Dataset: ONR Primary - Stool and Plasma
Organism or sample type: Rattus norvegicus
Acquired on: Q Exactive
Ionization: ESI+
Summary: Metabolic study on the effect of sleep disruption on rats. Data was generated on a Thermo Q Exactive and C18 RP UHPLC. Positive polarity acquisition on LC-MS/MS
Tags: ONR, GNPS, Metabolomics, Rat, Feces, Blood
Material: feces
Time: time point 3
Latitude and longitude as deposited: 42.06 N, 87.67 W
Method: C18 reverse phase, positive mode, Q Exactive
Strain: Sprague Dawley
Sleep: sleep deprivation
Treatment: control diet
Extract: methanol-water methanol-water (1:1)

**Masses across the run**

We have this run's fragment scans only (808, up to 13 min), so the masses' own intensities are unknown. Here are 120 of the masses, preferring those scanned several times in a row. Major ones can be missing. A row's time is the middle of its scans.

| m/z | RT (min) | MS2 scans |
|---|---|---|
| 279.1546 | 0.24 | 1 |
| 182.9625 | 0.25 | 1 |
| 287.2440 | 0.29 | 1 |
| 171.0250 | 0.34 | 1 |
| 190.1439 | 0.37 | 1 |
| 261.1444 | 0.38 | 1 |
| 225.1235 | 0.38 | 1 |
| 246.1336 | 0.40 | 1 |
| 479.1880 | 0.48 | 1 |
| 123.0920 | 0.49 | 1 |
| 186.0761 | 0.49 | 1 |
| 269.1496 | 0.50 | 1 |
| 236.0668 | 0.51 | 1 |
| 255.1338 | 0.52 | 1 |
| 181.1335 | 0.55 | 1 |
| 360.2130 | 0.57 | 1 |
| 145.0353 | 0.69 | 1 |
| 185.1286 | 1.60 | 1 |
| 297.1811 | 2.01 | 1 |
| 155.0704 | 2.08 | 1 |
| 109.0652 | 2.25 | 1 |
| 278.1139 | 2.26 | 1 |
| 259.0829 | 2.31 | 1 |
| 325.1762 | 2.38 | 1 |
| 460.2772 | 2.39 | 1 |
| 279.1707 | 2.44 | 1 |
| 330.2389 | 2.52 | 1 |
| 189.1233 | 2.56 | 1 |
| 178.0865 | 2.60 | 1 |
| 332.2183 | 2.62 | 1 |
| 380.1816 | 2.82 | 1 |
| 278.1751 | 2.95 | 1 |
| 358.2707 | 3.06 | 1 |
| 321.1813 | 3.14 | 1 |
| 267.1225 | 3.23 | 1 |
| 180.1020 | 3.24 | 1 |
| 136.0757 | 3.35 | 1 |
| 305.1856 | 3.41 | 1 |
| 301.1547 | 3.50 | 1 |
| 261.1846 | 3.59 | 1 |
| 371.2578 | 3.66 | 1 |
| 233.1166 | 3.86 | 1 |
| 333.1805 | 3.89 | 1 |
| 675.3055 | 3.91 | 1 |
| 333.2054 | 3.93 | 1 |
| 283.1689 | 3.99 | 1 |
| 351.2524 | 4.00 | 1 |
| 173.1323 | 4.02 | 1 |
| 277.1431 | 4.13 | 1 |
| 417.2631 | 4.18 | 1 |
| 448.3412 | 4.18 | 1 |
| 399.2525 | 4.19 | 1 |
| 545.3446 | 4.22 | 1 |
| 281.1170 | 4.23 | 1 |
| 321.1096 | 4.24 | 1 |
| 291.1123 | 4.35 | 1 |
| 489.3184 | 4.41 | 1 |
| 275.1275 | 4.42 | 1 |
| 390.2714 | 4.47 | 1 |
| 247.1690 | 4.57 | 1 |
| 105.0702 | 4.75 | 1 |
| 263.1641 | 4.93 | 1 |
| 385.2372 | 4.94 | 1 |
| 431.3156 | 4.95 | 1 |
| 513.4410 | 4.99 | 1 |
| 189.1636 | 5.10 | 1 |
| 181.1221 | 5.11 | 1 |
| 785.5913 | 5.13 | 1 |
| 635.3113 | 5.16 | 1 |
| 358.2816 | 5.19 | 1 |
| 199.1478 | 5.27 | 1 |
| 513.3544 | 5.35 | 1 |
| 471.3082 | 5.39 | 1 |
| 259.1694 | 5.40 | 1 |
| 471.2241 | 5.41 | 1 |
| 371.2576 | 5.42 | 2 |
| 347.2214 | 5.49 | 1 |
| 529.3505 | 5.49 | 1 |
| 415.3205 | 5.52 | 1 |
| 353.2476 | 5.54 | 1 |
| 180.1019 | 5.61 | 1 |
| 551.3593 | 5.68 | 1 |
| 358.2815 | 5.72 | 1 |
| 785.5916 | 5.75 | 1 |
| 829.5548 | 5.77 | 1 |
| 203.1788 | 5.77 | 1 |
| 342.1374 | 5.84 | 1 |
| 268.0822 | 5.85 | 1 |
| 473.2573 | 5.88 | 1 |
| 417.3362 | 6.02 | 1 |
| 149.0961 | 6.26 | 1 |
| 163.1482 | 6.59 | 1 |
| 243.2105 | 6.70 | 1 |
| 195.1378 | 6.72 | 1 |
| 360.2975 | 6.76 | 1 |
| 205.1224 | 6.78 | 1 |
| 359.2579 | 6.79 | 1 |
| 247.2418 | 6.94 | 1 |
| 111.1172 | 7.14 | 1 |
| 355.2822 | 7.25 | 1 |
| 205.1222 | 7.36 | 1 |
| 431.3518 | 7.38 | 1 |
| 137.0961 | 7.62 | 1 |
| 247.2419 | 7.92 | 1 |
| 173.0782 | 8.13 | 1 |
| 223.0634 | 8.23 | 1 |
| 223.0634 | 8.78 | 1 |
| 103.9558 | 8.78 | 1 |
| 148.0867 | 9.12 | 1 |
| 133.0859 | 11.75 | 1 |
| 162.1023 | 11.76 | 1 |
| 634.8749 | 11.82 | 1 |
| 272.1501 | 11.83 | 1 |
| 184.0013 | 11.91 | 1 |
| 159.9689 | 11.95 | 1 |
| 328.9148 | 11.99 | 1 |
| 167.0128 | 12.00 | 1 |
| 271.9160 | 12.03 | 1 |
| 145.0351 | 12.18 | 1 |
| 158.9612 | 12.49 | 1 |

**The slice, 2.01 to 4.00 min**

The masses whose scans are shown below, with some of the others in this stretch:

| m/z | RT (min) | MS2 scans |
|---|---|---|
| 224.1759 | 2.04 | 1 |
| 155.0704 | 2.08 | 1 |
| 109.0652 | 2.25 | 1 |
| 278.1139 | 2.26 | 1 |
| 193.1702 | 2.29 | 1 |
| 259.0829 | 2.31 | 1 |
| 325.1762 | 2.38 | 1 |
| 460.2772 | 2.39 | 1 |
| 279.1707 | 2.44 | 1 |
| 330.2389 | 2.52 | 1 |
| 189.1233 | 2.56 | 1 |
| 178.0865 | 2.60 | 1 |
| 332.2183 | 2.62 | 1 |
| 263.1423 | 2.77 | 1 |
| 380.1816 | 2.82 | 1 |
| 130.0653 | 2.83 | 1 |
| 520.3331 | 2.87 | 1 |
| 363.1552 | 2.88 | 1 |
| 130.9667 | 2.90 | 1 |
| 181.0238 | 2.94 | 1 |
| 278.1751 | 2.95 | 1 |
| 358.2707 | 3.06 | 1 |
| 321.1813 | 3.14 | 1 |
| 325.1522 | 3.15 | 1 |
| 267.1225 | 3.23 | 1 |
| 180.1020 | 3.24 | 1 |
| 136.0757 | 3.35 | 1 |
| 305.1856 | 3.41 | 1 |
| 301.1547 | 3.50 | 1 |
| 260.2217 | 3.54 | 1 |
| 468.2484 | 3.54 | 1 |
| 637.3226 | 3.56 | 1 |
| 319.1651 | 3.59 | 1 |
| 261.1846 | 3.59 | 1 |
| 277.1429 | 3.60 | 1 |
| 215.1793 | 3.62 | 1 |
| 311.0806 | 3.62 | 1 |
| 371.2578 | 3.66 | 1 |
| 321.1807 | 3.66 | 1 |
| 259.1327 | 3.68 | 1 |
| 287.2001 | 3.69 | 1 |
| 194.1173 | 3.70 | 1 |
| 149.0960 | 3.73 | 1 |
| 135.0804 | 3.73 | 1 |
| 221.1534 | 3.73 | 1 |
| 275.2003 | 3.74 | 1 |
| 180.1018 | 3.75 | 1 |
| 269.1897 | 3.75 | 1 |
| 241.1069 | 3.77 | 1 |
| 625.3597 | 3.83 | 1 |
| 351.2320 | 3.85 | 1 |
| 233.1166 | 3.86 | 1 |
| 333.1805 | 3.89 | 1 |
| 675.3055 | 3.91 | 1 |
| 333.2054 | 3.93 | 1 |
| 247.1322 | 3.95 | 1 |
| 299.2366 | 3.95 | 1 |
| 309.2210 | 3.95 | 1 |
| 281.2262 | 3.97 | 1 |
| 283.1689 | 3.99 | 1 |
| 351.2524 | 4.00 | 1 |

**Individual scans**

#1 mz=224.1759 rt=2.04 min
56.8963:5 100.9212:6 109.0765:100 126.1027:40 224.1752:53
C12H22N3O+; most likely C12H21N3O as [M+H]+. No structure assigned. (p = 0.75).
Fragment ions:
224.1752 C12H22N3O+ (precursor)
126.1027 C6H12N3+ loss of C6H10O
109.0765 C6H9N2+
Chance of each structure for C12H21N3O [M+H]+:
CCCCCC(=O)NC(C)Cc1cnc[nH]1 (in silico) 9%
N-[1-(1H-imidazol-2-yl)propyl]-3-methylpentanamide, CCC(C)CC(=O)NC(CC)c1ncc[nH]1 3%
none of these 88%

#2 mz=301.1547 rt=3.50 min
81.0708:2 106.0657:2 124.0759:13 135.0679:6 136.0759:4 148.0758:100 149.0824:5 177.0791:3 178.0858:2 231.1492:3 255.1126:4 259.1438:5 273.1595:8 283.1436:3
The ion is C17H21N2O3+. (p = 1.00).
Fragment ions:
273.1595 C16H21N2O2+ loss of CO
259.1438 C15H19N2O2+ loss of C2H2O
255.1126 C15H15N2O2+ loss of C2H6O
148.0758 C9H10NO+
124.0759 C7H10NO+

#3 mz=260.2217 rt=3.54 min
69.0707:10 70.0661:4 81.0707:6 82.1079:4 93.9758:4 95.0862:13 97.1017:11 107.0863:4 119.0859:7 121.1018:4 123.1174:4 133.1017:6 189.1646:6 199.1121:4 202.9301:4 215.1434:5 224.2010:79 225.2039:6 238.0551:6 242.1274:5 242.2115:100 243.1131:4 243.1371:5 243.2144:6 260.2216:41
C14H30NO3+; most likely C14H29NO3 as [M+H]+. No structure assigned. (p = 0.97). Class: Fatty Acyls.
Fragment ions:
260.2216 C14H30NO3+ (precursor)
242.2115 C14H28NO2+ loss of H2O
224.2010 C14H26NO+ loss of 2 H2O
189.1646 C14H21+
133.1017 C10H13+
123.1174 C9H15+
121.1018 C9H13+
119.0859 C9H11+
107.0863 C8H11+
97.1017 C7H13+
95.0862 C7H11+
81.0707 C6H9+
70.0661 C4H8N+
69.0707 C5H9+

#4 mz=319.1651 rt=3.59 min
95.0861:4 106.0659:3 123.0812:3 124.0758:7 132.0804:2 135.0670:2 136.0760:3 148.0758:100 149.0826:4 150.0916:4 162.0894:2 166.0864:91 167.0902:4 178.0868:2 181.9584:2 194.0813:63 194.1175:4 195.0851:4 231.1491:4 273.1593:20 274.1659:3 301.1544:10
C17H23N2O4+; most likely C17H22N2O4 as [M+H]+. No structure assigned. (p = 0.94).
Fragment ions:
301.1544 C17H21N2O3+ loss of H2O
231.1491 C14H19N2O+ loss of C3H4O3
194.1175 C11H16NO2+
194.0813 C10H12NO3+
166.0864 C9H12NO2+
150.0916 C9H12NO+
148.0758 C9H10NO+
124.0758 C7H10NO+

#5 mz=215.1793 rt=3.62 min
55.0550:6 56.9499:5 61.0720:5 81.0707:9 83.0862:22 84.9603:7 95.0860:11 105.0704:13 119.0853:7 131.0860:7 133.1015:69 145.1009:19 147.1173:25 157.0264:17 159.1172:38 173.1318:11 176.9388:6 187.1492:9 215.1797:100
The ion is C16H23+. (p = 1.00).
Fragment ions:
215.1797 C16H23+ (precursor)
187.1492 C14H19+ loss of C2H4
159.1172 C12H15+ loss of C4H8
147.1173 C11H15+ loss of C5H8
145.1009 C11H13+ loss of C5H10
133.1015 C10H13+ loss of C6H10
131.0860 C10H11+ loss of C6H12
119.0853 C9H11+ loss of C7H12
105.0704 C8H9+
95.0860 C7H11+
83.0862 C6H11+
81.0707 C6H9+
55.0550 C4H7+

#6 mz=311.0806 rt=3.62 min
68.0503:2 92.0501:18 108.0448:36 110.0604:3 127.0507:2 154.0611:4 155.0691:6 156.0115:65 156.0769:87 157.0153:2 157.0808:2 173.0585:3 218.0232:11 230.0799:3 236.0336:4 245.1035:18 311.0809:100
C12H14N4O4S, seen as [M+H]+. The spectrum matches Sulfadimethoxine, c1cc(N)ccc1S(=O)(=O)Nc1cc(OC)nc(OC)n1 (MSI level 2). Could also be Sulfadoxine (COc1ncnc(NS(=O)(=O)c2ccc(N)cc2)c1OC). Class: Benzenoids > Benzene and substituted derivatives.
Fragment ions:
311.0809 C12H15N4O4S+ (precursor)
245.1035 C12H13N4O2+ loss of H2O2S
218.0232 C6H8N3O4S+ loss of C6H7N
156.0769 C6H10N3O2+
156.0115 C6H6NO2S+
154.0611 C6H8N3O2+
127.0507 C5H7N2O2+
110.0604 C6H8NO+
108.0448 C6H6NO+
92.0501 C6H6N+

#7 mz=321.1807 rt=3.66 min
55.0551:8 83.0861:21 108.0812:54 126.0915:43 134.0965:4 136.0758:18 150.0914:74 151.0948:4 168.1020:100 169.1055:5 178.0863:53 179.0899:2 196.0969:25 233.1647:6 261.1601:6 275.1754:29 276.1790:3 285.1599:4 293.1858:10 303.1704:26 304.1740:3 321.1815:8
C17H25N2O4+; most likely C17H24N2O4 as [M+H]+. No structure assigned. (p = 0.92).
Fragment ions:
321.1815 C17H25N2O4+ (precursor)
303.1704 C17H23N2O3+ loss of H2O
293.1858 C16H25N2O3+ loss of CO
275.1754 C16H23N2O2+ loss of CH2O2
261.1601 C15H21N2O2+ loss of C2H4O2
233.1647 C14H21N2O+ loss of C3H4O3
196.0969 C10H14NO3+
178.0863 C10H12NO2+
168.1020 C9H14NO2+
150.0914 C9H12NO+
136.0758 C8H10NO+
126.0915 C7H12NO+
108.0812 C7H10N+
83.0861 C6H11+
55.0551 C4H7+

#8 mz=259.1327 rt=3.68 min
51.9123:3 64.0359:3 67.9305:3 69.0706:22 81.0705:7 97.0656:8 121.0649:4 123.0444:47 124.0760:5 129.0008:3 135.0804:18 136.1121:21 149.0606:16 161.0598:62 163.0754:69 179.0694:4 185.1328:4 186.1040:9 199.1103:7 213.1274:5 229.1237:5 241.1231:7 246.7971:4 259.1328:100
The ion is C16H19O3+. (p = 1.00).
Fragment ions:
259.1328 C16H19O3+ (precursor)
241.1231 C16H17O2+ loss of H2O
229.1237 C15H17O2+ loss of CH2O
213.1274 C15H17O+ loss of CH2O2
186.1040 C13H14O+•
185.1328 C14H17+ loss of C2H2O3
163.0754 C10H11O2+ loss of C6H8O
161.0598 C10H9O2+ loss of C6H10O
149.0606 C9H9O2+
135.0804 C9H11O+
123.0444 C7H7O2+
121.0649 C8H9O+
97.0656 C6H9O+
81.0705 C6H9+
69.0706 C5H9+

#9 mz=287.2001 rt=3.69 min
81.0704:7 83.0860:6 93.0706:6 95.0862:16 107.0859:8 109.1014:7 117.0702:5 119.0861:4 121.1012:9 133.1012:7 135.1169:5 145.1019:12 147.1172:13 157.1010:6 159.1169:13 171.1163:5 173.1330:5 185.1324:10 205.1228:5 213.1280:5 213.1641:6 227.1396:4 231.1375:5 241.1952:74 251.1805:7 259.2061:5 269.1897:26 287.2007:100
The ion is C19H27O2+. (p = 1.00).
Fragment ions:
287.2007 C19H27O2+ (precursor)
269.1897 C19H25O+ loss of H2O
259.2061 C18H27O+ loss of CO
251.1805 C19H23+ loss of 2 H2O
241.1952 C18H25+ loss of CH2O2
213.1641 C16H21+ loss of C3H6O2
213.1280 C15H17O+ loss of C4H10O
205.1228 C13H17O2+ loss of C6H10
185.1324 C14H17+
173.1330 C13H17+
171.1163 C13H15+
159.1169 C12H15+
157.1010 C12H13+
147.1172 C11H15+
145.1019 C11H13+
135.1169 C10H15+
133.1012 C10H13+
121.1012 C9H13+
119.0861 C9H11+
117.0702 C9H9+
109.1014 C8H13+
107.0859 C8H11+
95.0862 C7H11+
93.0706 C7H9+
83.0860 C6H11+
81.0704 C6H9+

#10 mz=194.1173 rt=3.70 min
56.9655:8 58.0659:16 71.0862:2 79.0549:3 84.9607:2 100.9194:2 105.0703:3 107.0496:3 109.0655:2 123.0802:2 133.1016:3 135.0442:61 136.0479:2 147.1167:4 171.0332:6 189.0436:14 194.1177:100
The ion is C11H16NO2+. (p = 1.00).
Fragment ions:
194.1177 C11H16NO2+ (precursor)
135.0442 C8H7O2+ loss of C3H9N
133.1016 C10H13+ loss of CH3NO2
107.0496 C7H7O+ loss of C4H9NO
105.0703 C8H9+ loss of C3H7NO2
79.0549 C6H7+
58.0659 C3H8N+
Chance of each structure for C11H16NO2 [M]+:
(4-carboxyphenyl)methyl-trimethylazanium, C[N+](C)(C)Cc1ccc(C(=O)O)cc1 25%
(3-carboxyphenyl)methyl-trimethylazanium, C[N+](C)(C)Cc1cccc(C(=O)O)c1 13%
none of these 62%

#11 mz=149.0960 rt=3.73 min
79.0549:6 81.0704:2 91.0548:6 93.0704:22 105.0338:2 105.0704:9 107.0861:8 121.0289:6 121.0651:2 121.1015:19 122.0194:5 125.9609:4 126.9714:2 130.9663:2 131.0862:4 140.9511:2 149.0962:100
The ion is C10H13O+. (p = 1.00).
Fragment ions:
149.0962 C10H13O+ (precursor)
131.0862 C10H11+ loss of H2O
121.1015 C9H13+ loss of CO
121.0651 C8H9O+ loss of C2H4
107.0861 C8H11+ loss of C2H2O
105.0704 C8H9+ loss of C2H4O
105.0338 C7H5O+ loss of C3H8
93.0704 C7H9+ loss of C3H4O
91.0548 C7H7+ loss of C3H6O
81.0704 C6H9+ loss of C4H4O
79.0549 C6H7+ loss of C4H6O

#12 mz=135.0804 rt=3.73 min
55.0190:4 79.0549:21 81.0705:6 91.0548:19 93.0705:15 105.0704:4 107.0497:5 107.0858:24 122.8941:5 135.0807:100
The ion is C9H11O+. (p = 1.00).
Fragment ions:
135.0807 C9H11O+ (precursor)
107.0858 C8H11+ loss of CO
107.0497 C7H7O+ loss of C2H4
105.0704 C8H9+ loss of CH2O
93.0705 C7H9+ loss of C2H2O
91.0548 C7H7+ loss of C2H4O
81.0705 C6H9+ loss of C3H2O
79.0549 C6H7+ loss of C3H4O
55.0190 C3H3O+ loss of C6H8

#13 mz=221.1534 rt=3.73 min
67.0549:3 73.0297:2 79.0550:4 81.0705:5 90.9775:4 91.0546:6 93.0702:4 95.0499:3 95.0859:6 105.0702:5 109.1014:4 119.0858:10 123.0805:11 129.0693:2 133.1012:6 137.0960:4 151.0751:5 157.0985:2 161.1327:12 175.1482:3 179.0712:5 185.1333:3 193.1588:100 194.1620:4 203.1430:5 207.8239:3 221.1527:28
The ion is C14H21O2+. (p = 1.00).
Fragment ions:
221.1527 C14H21O2+ (precursor)
203.1430 C14H19O+ loss of H2O
193.1588 C13H21O+ loss of CO
161.1327 C12H17+ loss of C2H4O2
151.0751 C9H11O2+ loss of C5H10
133.1012 C10H13+ loss of C4H8O2
123.0805 C8H11O+ loss of C6H10O
119.0858 C9H11+
105.0702 C8H9+
95.0859 C7H11+
93.0702 C7H9+
91.0546 C7H7+
81.0705 C6H9+

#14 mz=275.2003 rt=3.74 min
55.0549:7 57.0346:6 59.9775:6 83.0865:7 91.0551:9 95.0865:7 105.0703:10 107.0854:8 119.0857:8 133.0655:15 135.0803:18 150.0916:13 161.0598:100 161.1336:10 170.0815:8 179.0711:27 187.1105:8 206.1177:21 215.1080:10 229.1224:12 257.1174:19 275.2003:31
The ion is C18H27O2+. (p = 0.94).
Fragment ions:
275.2003 C18H27O2+ (precursor)
161.1336 C12H17+
161.0598 C10H9O2+
135.0803 C9H11O+
133.0655 C9H9O+
119.0857 C9H11+
107.0854 C8H11+
105.0703 C8H9+
95.0865 C7H11+
91.0551 C7H7+
83.0865 C6H11+
57.0346 C3H5O+
55.0549 C4H7+
Chance of each structure for C18H26O2 [M+H]+:
1-(4-methoxyphenyl)undec-1-en-3-one, CCCCCCCCC(=O)C=Cc1ccc(OC)cc1 10%
none of these 90%

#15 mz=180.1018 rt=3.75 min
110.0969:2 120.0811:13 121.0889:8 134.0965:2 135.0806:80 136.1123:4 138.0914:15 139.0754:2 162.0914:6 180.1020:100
The ion is C10H14NO2+. (p = 1.00).
Fragment ions:
180.1020 C10H14NO2+ (precursor)
162.0914 C10H12NO+ loss of H2O
138.0914 C8H12NO+ loss of C2H2O
136.1123 C9H14N+ loss of CO2
135.0806 C9H11O+ loss of CH3NO
121.0889 C8H11N+•
120.0811 C8H10N+ loss of C2H4O2

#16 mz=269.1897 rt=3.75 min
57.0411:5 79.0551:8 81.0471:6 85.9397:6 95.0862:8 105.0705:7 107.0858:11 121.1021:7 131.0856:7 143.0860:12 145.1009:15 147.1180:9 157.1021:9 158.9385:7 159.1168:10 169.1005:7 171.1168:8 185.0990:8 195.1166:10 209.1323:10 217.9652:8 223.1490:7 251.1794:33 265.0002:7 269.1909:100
The ion is C19H25O+. (p = 1.00). Class: Steroids and steroid derivatives.
Fragment ions:
269.1909 C19H25O+ (precursor)
251.1794 C19H23+ loss of H2O
223.1490 C17H19+ loss of C2H6O
209.1323 C16H17+ loss of C3H8O
195.1166 C15H15+ loss of C4H10O
171.1168 C13H15+ loss of C6H10O
159.1168 C12H15+
157.1021 C12H13+
147.1180 C11H15+
145.1009 C11H13+
143.0860 C11H11+
131.0856 C10H11+
121.1021 C9H13+
107.0858 C8H11+
105.0705 C8H9+
95.0862 C7H11+
79.0551 C6H7+

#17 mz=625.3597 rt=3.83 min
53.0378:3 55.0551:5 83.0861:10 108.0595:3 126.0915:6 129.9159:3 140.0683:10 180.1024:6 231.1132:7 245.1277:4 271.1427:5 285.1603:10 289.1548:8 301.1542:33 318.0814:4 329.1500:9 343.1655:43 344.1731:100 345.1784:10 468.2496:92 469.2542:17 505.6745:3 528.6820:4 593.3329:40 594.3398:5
C34H49N4O7+; most likely C34H48N4O7 as [M+H]+. No structure assigned. (p = 0.98). Class: Tetrapyrroles and derivatives.
Fragment ions:
593.3329 C33H45N4O6+ loss of CH4O
468.2496 C26H34N3O5+
344.1731 C19H24N2O4+•
343.1655 C19H23N2O4+
329.1500 C18H21N2O4+
301.1542 C17H21N2O3+
289.1548 C16H21N2O3+
285.1603 C17H21N2O2+
231.1132 C13H15N2O2+
180.1024 C10H14NO2+
126.0915 C7H12NO+
83.0861 C6H11+
55.0551 C4H7+

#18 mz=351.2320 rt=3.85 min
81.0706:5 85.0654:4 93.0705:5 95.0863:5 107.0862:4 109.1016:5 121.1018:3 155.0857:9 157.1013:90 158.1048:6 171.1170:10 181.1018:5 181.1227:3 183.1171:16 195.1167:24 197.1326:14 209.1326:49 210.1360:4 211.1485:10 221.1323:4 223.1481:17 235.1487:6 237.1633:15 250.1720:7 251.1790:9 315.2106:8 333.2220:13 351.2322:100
The ion is C24H31O2+. (p = 0.96).
Fragment ions:
351.2322 C24H31O2+ (precursor)
333.2220 C24H29O+ loss of H2O
315.2106 C24H27+ loss of 2 H2O
251.1790 C19H23+
235.1487 C18H19+
223.1481 C17H19+
221.1323 C17H17+
211.1485 C16H19+
209.1326 C16H17+
197.1326 C15H17+
195.1167 C15H15+
183.1171 C14H15+
181.1018 C14H13+
171.1170 C13H15+
157.1013 C12H13+
155.0857 C12H11+
109.1016 C8H13+
107.0862 C8H11+
95.0863 C7H11+
93.0705 C7H9+
85.0654 C5H9O+
81.0706 C6H9+

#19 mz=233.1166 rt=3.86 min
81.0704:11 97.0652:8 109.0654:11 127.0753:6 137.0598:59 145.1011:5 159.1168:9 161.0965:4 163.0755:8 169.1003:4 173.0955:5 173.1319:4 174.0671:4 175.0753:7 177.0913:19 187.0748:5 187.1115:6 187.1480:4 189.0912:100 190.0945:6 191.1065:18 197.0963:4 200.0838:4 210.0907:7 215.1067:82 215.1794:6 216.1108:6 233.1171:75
The ion is C14H17O3+. (p = 1.00).
Fragment ions:
233.1171 C14H17O3+ (precursor)
215.1067 C14H15O2+ loss of H2O
197.0963 C14H13O+ loss of 2 H2O
191.1065 C12H15O2+ loss of C2H2O
189.0912 C12H13O2+ loss of C2H4O
187.1115 C13H15O+ loss of CH2O2
177.0913 C11H13O2+ loss of C3H4O
175.0753 C11H11O2+ loss of C3H6O
163.0755 C10H11O2+ loss of C4H6O
159.1168 C12H15+ loss of C2H2O3
145.1011 C11H13+ loss of C3H4O3
137.0598 C8H9O2+ loss of C6H8O
127.0753 C7H11O2+
109.0654 C7H9O+
97.0652 C6H9O+
81.0704 C6H9+

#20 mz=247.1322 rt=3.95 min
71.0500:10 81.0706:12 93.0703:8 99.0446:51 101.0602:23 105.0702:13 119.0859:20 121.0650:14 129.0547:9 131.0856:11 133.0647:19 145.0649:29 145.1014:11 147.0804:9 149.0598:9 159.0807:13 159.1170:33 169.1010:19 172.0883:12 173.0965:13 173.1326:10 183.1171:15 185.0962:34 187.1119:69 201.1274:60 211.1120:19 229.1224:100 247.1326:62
The ion is C15H19O3+. (p = 1.00).
Fragment ions:
247.1326 C15H19O3+ (precursor)
229.1224 C15H17O2+ loss of H2O
211.1120 C15H15O+ loss of 2 H2O
201.1274 C14H17O+ loss of CH2O2
187.1119 C13H15O+ loss of C2H4O2
185.0962 C13H13O+ loss of C2H6O2
183.1171 C14H15+ loss of CH2O2 + H2O
173.1326 C13H17+ loss of C2H2O3
173.0965 C12H13O+ loss of C3H6O2
172.0883 C12H12O+•
169.1010 C13H13+ loss of C2H6O3
159.1170 C12H15+ loss of C3H4O3
159.0807 C11H11O+ loss of C4H8O2
149.0598 C9H9O2+ loss of C6H10O
147.0804 C10H11O+
145.1014 C11H13+
145.0649 C10H9O+
133.0647 C9H9O+
131.0856 C10H11+
129.0547 C6H9O3+
121.0650 C8H9O+
119.0859 C9H11+
105.0702 C8H9+
101.0602 C5H9O2+
99.0446 C5H7O2+
93.0703 C7H9+
81.0706 C6H9+
71.0500 C4H7O+

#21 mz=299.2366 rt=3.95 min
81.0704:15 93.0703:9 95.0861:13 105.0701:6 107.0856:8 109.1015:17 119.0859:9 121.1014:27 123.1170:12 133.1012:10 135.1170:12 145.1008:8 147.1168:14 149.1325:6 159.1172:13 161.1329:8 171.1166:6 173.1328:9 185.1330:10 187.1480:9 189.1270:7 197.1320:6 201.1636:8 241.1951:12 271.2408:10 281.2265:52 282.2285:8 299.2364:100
The ion is C21H31O+. (p = 1.00). Class: Steroids and steroid derivatives.
Fragment ions:
299.2364 C21H31O+ (precursor)
281.2265 C21H29+ loss of H2O
241.1951 C18H25+ loss of C3H6O
201.1636 C15H21+ loss of C6H10O
189.1270 C13H17O+
187.1480 C14H19+
185.1330 C14H17+
173.1328 C13H17+
171.1166 C13H15+
161.1329 C12H17+
159.1172 C12H15+
149.1325 C11H17+
147.1168 C11H15+
145.1008 C11H13+
135.1170 C10H15+
133.1012 C10H13+
123.1170 C9H15+
121.1014 C9H13+
119.0859 C9H11+
109.1015 C8H13+
107.0856 C8H11+
105.0701 C8H9+
95.0861 C7H11+
93.0703 C7H9+
81.0704 C6H9+

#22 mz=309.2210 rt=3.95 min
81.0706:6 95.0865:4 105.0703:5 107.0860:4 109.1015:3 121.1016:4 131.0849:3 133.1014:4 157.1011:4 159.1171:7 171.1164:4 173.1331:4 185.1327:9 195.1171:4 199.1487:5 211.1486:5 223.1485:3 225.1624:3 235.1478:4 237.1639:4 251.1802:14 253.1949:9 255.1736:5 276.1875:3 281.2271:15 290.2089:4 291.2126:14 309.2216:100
Formula only (level 4): ion C22H29O+; adduct uncertain.
Fragment ions:
309.2216 C22H29O+ (precursor)
291.2126 C22H27+ loss of H2O
281.2271 C21H29+ loss of CO
276.1875 C21H24+•
253.1949 C19H25+ loss of C3H4O
251.1802 C19H23+ loss of C3H6O
237.1639 C18H21+ loss of C4H8O
235.1478 C18H19+ loss of C4H10O
223.1485 C17H19+ loss of C5H10O
211.1486 C16H19+ loss of C6H10O
199.1487 C15H19+
195.1171 C15H15+
185.1327 C14H17+
173.1331 C13H17+
171.1164 C13H15+
159.1171 C12H15+
157.1011 C12H13+
133.1014 C10H13+
121.1016 C9H13+
109.1015 C8H13+
107.0860 C8H11+
105.0703 C8H9+
95.0865 C7H11+
81.0706 C6H9+

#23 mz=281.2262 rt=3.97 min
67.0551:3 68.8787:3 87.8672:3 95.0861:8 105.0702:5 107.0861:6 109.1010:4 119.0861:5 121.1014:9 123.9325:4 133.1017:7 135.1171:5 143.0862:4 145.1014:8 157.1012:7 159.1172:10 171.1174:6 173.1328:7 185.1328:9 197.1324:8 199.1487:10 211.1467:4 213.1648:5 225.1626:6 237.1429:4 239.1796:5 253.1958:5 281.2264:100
The ion is C21H29+. (p = 1.00).
Fragment ions:
281.2264 C21H29+ (precursor)
253.1958 C19H25+ loss of C2H4
239.1796 C18H23+ loss of C3H6
213.1648 C16H21+ loss of C5H8
199.1487 C15H19+ loss of C6H10
197.1324 C15H17+ loss of C6H12
185.1328 C14H17+ loss of C7H12
173.1328 C13H17+
171.1174 C13H15+
159.1172 C12H15+
157.1012 C12H13+
145.1014 C11H13+
143.0862 C11H11+
135.1171 C10H15+
133.1017 C10H13+
121.1014 C9H13+
119.0861 C9H11+
109.1010 C8H13+
107.0861 C8H11+
105.0702 C8H9+
95.0861 C7H11+
67.0551 C5H7+

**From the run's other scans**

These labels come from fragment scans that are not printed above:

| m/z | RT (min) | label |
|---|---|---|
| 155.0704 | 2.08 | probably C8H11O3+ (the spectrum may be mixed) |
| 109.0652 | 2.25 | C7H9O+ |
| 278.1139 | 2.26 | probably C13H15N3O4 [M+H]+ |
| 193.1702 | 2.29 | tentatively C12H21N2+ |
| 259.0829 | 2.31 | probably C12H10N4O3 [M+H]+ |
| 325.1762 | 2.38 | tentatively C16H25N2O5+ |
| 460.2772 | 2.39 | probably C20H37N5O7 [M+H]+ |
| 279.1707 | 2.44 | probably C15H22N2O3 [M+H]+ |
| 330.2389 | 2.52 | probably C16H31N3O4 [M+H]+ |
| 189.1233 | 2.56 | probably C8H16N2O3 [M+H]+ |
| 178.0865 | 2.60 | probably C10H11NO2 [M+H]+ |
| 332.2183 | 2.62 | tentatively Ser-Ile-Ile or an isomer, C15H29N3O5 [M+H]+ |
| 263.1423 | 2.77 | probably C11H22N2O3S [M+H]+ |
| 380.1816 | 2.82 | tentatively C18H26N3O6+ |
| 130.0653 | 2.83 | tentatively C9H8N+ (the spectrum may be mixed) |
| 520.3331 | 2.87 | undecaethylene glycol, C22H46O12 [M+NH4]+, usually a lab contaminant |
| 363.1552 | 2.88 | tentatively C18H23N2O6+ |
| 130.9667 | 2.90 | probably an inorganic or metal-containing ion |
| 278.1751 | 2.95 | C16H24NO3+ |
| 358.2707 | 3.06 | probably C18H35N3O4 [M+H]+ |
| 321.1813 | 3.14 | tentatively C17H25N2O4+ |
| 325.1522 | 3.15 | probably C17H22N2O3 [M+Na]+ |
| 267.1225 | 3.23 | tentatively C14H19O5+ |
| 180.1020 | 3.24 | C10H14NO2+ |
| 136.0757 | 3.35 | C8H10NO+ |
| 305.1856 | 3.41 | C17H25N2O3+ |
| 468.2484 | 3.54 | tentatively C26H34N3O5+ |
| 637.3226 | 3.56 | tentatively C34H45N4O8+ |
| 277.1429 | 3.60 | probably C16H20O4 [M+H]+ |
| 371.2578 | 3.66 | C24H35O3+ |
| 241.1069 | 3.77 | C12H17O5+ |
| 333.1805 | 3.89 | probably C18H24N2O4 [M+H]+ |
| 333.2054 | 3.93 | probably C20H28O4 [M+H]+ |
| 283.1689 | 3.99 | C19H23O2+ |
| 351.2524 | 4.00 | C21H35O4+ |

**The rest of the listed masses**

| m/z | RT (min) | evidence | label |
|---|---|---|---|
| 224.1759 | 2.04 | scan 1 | probably C12H21N3O [M+H]+ |
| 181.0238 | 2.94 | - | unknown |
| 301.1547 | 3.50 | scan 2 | C17H21N2O3+ |
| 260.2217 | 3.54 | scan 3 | probably C14H29NO3 [M+H]+ |
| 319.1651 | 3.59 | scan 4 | probably C17H22N2O4 [M+H]+ |
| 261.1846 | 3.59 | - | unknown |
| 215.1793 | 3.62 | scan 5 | C16H23+ |
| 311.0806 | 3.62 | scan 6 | putatively Sulfadimethoxine or an isomer, C12H14N4O4S [M+H]+, often an added standard |
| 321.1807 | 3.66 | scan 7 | probably C17H24N2O4 [M+H]+ |
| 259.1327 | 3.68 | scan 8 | C16H19O3+ |
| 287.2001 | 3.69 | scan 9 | C19H27O2+ |
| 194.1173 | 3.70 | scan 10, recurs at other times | C11H16NO2+ (perhaps background, or a peak's tail) |
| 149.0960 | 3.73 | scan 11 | C10H13O+ |
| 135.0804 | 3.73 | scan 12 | C9H11O+ |
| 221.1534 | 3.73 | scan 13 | C14H21O2+ |
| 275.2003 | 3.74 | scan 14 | C18H27O2+ |
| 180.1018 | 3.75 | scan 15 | C10H14NO2+ |
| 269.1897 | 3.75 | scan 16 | C19H25O+ |
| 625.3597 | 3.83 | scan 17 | probably C34H48N4O7 [M+H]+ |
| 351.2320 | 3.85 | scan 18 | C24H31O2+ |
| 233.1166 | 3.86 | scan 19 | C14H17O3+ |
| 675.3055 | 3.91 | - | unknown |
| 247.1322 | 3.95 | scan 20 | C15H19O3+ |
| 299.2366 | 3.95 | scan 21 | C21H31O+ |
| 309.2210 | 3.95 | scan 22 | C22H29O+ |
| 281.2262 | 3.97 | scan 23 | C21H29+ |